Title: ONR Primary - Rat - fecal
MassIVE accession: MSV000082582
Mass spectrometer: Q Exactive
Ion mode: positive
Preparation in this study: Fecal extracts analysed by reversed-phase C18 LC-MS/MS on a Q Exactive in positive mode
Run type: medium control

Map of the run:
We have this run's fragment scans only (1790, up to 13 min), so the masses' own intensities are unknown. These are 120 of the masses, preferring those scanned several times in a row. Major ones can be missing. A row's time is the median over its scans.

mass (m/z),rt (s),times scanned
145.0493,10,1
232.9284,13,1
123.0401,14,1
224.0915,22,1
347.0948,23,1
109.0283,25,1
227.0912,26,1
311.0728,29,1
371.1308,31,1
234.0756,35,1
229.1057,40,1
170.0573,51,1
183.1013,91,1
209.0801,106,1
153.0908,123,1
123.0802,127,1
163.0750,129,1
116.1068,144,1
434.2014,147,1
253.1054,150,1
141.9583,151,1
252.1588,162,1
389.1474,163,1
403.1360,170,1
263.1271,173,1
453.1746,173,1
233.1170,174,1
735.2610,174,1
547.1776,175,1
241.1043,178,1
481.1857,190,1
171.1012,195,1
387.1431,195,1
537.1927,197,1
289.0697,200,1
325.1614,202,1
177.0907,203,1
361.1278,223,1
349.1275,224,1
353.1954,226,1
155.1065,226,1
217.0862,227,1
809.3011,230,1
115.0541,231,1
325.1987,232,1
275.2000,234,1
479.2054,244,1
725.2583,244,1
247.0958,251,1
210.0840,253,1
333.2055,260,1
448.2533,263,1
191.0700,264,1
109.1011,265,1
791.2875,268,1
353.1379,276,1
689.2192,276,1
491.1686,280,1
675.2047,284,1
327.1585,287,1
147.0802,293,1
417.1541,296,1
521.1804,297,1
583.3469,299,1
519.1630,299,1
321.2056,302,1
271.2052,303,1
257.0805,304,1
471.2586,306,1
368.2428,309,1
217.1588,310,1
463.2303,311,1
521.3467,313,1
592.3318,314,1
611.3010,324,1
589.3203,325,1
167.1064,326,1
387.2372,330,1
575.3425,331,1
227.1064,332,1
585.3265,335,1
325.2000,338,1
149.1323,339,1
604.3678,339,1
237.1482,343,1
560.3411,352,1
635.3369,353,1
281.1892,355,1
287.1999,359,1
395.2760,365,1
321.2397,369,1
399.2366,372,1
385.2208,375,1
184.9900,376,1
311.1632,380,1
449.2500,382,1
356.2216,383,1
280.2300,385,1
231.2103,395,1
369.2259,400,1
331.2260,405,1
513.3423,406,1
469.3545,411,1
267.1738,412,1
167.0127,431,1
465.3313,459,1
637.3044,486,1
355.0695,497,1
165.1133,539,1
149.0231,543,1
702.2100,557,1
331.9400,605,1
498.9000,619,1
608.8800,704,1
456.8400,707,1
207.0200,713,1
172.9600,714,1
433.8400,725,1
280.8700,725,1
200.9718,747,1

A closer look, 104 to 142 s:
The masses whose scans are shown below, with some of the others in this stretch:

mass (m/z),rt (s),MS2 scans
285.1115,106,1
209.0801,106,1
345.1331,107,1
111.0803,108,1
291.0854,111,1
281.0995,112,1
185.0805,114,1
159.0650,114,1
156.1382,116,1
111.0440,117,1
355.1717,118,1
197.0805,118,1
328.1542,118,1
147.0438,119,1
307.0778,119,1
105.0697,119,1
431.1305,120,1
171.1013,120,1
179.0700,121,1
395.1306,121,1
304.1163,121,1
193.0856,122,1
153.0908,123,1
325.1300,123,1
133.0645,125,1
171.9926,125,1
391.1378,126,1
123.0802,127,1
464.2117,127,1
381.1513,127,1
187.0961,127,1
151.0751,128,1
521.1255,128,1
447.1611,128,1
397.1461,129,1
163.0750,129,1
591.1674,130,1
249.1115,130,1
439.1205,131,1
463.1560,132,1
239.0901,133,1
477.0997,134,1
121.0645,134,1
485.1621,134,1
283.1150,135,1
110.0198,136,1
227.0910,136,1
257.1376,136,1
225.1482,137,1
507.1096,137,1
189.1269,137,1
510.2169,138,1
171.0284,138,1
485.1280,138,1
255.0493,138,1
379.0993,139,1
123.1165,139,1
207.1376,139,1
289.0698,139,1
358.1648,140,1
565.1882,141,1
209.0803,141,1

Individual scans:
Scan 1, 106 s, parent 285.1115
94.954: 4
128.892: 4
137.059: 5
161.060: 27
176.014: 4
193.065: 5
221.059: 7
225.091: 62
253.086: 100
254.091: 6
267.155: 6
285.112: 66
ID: The ion is C17H17O4+.

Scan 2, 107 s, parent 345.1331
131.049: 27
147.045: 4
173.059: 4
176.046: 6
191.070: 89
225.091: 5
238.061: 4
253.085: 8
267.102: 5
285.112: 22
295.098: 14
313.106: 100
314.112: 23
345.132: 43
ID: The ion is C19H21O6+.

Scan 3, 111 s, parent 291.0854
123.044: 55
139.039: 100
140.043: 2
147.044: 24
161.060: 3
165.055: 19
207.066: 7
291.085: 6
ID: epicatechin, C15H14O6, [M+H]+, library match (level 2). SMILES C1(O)Cc2c(O)cc(O)cc2OC1c1ccc(O)c(O)c1 Alternative with the same formula: 3`,4,4`,5,7-Pentahydroxyflavan (Oc1cc(O)c2c(c1)OC(c1ccc(O)c(O)c1)CC2O). Compound class: Phenylpropanoids and polyketides > Flavonoids.

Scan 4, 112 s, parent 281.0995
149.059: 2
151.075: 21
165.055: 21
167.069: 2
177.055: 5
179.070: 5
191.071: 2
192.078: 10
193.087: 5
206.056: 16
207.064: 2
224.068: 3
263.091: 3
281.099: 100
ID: By mass alone: 151.075 C9H11O2+. Ranked ion formulas (unconfirmed): C12H18NaO6+, score 0.09.

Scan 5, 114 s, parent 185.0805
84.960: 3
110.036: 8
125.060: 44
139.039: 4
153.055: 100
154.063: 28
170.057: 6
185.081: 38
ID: Level 2: 3,4,5-Trimethoxyphenol | C9H12O4 | [M+H]+ | COc1cc(O)cc(OC)c1OC. Class: Benzenoids / Phenols.

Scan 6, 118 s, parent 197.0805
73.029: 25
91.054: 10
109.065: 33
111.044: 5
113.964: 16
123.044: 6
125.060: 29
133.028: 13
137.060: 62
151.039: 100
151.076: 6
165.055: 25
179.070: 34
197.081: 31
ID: Likely formula C10H12O4 ([M+H]+, ion C10H13O4+).

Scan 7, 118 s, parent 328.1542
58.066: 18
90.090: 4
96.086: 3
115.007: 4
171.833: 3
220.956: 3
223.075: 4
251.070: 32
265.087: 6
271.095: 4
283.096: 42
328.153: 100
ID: The ion is C19H22NO4+.

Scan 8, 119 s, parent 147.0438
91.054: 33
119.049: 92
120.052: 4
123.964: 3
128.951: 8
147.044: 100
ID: The ion is C9H7O2+. Possibly formed in the source.

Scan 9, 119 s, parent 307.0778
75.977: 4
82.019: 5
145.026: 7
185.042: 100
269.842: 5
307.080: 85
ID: [M+Na]+ of C13H16O7; a weak lead is Helicin, O=Cc1ccccc1OC1OC(CO)C(O)C(O)C1O or something close to it.

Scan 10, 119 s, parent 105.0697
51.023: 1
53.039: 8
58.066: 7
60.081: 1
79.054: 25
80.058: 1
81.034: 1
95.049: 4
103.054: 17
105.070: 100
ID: The ion is C8H9+. Possibly formed in the source.

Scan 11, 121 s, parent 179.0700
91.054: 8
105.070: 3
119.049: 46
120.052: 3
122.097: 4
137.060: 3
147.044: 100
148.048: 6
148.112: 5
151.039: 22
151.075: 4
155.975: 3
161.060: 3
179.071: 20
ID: Elutes with scan 6, and the two masses fit one molecule, C10H12O4, as [M+H]+ there and [M+H-H2O]+ here. The ion is then C10H11O3+.

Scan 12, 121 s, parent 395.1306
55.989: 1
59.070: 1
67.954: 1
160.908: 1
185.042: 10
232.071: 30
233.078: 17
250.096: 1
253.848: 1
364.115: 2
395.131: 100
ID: [M+Na]+ of C17H24O9: Syringin, COc1cc(C=CCO)cc(OC)c1OC1OC(CO)C(O)C(O)C1O, or an isomer much like it. Likely class: Organooxygen compounds.

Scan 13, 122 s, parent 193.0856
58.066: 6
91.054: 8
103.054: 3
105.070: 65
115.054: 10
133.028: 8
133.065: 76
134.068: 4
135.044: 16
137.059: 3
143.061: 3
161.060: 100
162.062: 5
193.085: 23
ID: Sinapyl alcohol, C11H14O4, [M+H-H2O]+, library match (level 2). SMILES OCC=Cc1cc(OC)c(O)c(OC)c1. (Phenols)

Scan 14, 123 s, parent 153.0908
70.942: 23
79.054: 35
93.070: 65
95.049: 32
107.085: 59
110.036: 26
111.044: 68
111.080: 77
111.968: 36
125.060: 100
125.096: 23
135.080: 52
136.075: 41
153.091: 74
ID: The ion is C9H13O2+.

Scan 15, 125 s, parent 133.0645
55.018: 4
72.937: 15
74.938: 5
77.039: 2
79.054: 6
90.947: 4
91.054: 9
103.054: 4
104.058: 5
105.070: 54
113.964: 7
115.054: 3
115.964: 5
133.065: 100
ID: The ion is C9H9O+. Possibly formed in the source.

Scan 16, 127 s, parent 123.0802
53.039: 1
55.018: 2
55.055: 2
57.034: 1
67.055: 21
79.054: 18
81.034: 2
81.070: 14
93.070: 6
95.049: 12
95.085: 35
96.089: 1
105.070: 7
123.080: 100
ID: The ion is C8H11O+.

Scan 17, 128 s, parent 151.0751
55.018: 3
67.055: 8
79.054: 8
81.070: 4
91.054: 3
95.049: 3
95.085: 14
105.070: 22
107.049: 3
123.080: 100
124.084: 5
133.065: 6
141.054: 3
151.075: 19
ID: The ion is C9H11O2+. Possibly formed in the source.

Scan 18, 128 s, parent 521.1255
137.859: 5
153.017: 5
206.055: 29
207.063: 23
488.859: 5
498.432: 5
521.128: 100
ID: Likely formula C22H26O13 ([M+Na]+, ion C22H26NaO13+).
Ranked candidates for C22H26O13 [M+Na]+:
  COc1cc(OC2OC(COC(=O)c3cc(O)c(O)c(O)c3)C(O)C(O)C2O)cc(OC)c1OC, p=0.39
  COc1cc(OC)c(OC2OC(COC(=O)c3cc(O)c(O)c(O)c3)C(O)C(O)C2O)c(OC)c1, p=0.18
  COc1cc(OC2OC(CO)C(O)C(O)C2OC(=O)c2cc(O)c(O)c(O)c2)cc(OC)c1OC, p=0.08
  COc1cc(OC2OC(CO)C(O)C(OC(=O)c3cc(O)c(O)c(O)c3)C2O)cc(OC)c1OC (in silico), p=0.03
  something else, p=0.32

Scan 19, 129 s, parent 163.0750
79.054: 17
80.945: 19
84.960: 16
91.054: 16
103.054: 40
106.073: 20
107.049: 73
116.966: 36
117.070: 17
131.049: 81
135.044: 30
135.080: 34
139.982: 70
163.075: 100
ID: The ion is C10H11O2+.
Ranked candidates for C10H12O3 [M+H-H2O]+:
  Coniferyl alcohol, COc1cc(C=CCO)ccc1O, p=0.12
  something else, p=0.88

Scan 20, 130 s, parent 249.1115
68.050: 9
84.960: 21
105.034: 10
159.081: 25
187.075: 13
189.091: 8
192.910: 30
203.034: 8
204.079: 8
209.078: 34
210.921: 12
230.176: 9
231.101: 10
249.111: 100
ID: Neutral losses: H2O to 231.101, C2H4O2 to 189.091. Ion formula probably C14H17O4+.

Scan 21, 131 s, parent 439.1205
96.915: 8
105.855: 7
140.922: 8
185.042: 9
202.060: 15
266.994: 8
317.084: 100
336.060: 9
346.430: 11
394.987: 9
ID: Ion formula probably C18H24NaO11+.
Ranked candidates for C18H24O11 [M+Na]+:
  O=C(OC1OC(COC2OCC(O)C(O)C2O)C(O)C(O)C1O)c1ccccc1, p=0.09
  O=Cc1ccc(OC2OC(CO)C(O)C(O)C2OC2OCC(O)(CO)C2O)cc1, p=0.05
  Paeonicluside, O=Cc1ccccc1OC1OC(COC2OCC(O)C(O)C2O)C(O)C(O)C1O, p=0.04
  O=C(OC1OC(COC2OC(CO)C(O)C2O)C(O)C(O)C1O)c1ccccc1, p=0.03
  something else, p=0.79

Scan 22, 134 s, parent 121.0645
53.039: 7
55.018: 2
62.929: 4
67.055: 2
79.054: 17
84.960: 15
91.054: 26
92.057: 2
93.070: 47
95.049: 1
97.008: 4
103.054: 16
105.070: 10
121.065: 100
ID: The ion is C8H9O+. Likely class: Benzene and substituted derivatives.

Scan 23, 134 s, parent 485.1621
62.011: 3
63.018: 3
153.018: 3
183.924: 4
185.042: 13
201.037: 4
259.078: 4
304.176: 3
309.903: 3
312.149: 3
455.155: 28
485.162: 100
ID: Ion formula probably C20H30NaO12+.

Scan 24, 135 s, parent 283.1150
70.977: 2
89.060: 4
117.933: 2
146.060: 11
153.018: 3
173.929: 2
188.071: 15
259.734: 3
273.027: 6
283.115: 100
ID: The ion is C12H20NaO6+. This ion alone may not settle the call.

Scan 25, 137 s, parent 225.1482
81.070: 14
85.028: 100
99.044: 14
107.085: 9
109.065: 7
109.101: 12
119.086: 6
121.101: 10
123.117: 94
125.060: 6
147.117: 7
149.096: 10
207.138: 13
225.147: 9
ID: The ion is C13H21O3+.

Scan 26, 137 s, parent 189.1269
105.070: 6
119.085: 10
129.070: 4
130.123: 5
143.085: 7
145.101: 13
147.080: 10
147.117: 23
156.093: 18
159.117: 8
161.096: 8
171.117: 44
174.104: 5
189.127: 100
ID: The ion is C13H17O+.

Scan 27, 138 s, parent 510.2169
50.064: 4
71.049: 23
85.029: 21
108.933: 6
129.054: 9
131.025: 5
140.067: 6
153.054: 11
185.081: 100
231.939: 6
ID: [M+NH4]+ of C21H32O13; a weak lead is COc1cc(OC2OC(CO)C(O)C(O)C2OC2OC(C)C(O)C(O)C2O)cc(OC)c1OC or something close to it.

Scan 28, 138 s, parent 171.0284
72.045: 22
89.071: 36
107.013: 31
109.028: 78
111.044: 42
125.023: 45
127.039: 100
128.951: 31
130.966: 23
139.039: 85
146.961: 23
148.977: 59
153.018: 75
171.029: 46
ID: Likely formula C7H6O5 ([M+H]+, ion C7H7O5+).

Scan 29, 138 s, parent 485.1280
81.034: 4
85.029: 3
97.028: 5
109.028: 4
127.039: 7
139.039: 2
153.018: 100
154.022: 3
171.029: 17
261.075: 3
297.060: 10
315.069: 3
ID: The ion is C21H25O13+. Likely class: Organooxygen compounds.

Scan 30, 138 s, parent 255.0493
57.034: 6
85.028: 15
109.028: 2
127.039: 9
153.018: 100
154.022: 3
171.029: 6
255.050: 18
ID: Likely formula C11H10O7 ([M+H]+, ion C11H11O7+). Likely class: Benzene and substituted derivatives.

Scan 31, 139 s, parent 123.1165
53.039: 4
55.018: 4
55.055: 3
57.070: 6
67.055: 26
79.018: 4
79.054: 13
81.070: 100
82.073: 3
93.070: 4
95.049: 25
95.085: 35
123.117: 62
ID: The ion is C9H15+.

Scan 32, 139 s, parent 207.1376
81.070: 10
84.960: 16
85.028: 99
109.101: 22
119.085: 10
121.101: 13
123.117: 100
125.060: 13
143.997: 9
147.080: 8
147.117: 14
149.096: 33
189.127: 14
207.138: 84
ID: The ion is C13H19O2+.

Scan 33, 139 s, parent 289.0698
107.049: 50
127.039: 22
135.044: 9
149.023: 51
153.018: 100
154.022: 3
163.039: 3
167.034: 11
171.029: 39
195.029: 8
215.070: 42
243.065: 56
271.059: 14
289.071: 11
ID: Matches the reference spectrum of Dihydrokaempferol. Formula C15H12O6, ion [M+H]+, structure O=C1c2c(O)cc(O)cc2OC(c2ccc(O)cc2)C1O. Belongs to Phenylpropanoids and polyketides > Flavonoids.

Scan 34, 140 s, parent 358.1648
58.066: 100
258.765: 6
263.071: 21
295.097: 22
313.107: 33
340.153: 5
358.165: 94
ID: Ion formula probably C20H24NO5+.

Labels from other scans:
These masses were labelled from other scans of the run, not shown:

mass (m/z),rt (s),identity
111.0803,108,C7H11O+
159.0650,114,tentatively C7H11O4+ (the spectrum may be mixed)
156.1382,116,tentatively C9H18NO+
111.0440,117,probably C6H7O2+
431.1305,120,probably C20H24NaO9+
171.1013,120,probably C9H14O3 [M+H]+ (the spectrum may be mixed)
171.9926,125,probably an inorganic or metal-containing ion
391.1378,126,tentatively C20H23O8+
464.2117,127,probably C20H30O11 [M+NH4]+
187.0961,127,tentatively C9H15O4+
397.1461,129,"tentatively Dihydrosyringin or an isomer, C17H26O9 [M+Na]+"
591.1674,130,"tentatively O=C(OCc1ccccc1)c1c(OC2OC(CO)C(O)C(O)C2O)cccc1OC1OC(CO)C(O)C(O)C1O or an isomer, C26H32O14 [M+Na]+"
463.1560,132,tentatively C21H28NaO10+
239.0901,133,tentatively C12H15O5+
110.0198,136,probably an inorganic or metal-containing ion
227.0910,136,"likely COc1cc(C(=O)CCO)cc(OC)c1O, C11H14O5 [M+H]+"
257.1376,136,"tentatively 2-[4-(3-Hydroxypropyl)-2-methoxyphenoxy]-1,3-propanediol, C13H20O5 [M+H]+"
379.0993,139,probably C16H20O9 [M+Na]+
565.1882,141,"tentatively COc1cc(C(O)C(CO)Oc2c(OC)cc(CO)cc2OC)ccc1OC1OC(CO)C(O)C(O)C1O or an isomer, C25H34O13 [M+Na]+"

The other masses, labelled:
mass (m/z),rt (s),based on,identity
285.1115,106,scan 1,C17H17O4+
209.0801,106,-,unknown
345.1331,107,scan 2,C19H21O6+
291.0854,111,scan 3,"putatively epicatechin or an isomer, C15H14O6 [M+H]+"
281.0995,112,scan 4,unknown
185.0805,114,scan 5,"putatively 3,4,5-Trimethoxyphenol, C9H12O4 [M+H]+"
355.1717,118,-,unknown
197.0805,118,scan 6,probably C10H12O4 [M+H]+
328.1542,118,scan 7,C19H22NO4+
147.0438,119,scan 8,C9H7O2+
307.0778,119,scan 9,"tentatively Helicin or an isomer, C13H16O7 [M+Na]+"
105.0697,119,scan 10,C8H9+
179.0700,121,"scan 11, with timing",probably [M+H-H2O]+ of the molecule that gives 197.0805 (C10H12O4)
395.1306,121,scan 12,"Syringin or an isomer, C17H24O9 [M+Na]+"
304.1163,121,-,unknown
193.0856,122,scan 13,"putatively Sinapyl alcohol, C11H14O4 [M+H-H2O]+"
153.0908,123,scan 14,C9H13O2+
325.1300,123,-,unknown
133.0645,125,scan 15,C9H9O+
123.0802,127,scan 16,C8H11O+
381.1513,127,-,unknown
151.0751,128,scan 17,C9H11O2+
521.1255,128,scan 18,probably C22H26O13 [M+Na]+
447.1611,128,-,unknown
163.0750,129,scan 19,C10H11O2+
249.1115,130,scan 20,tentatively C14H17O4+
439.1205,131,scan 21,tentatively C18H24NaO11+
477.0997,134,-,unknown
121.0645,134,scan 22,C8H9O+
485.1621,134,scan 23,tentatively C20H30NaO12+
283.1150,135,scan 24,probably C12H20NaO6+
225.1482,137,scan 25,C13H21O3+
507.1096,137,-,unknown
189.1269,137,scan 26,C13H17O+
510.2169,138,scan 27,"tentatively COc1cc(OC2OC(CO)C(O)C(O)C2OC2OC(C)C(O)C(O)C2O)cc(OC)c1OC or an isomer, C21H32O13 [M+NH4]+"
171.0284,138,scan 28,probably C7H6O5 [M+H]+
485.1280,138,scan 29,C21H25O13+
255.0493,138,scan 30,probably C11H10O7 [M+H]+
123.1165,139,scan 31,C9H15+
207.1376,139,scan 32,C13H19O2+
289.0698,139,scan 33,"putatively Dihydrokaempferol, C15H12O6 [M+H]+"
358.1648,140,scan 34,tentatively C20H24NO5+
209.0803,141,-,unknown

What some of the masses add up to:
- At 118 s, 2 masses probably come from one molecule, C10H12O4: 197.0805 [M+H]+ and 179.0700 [M+H-H2O]+.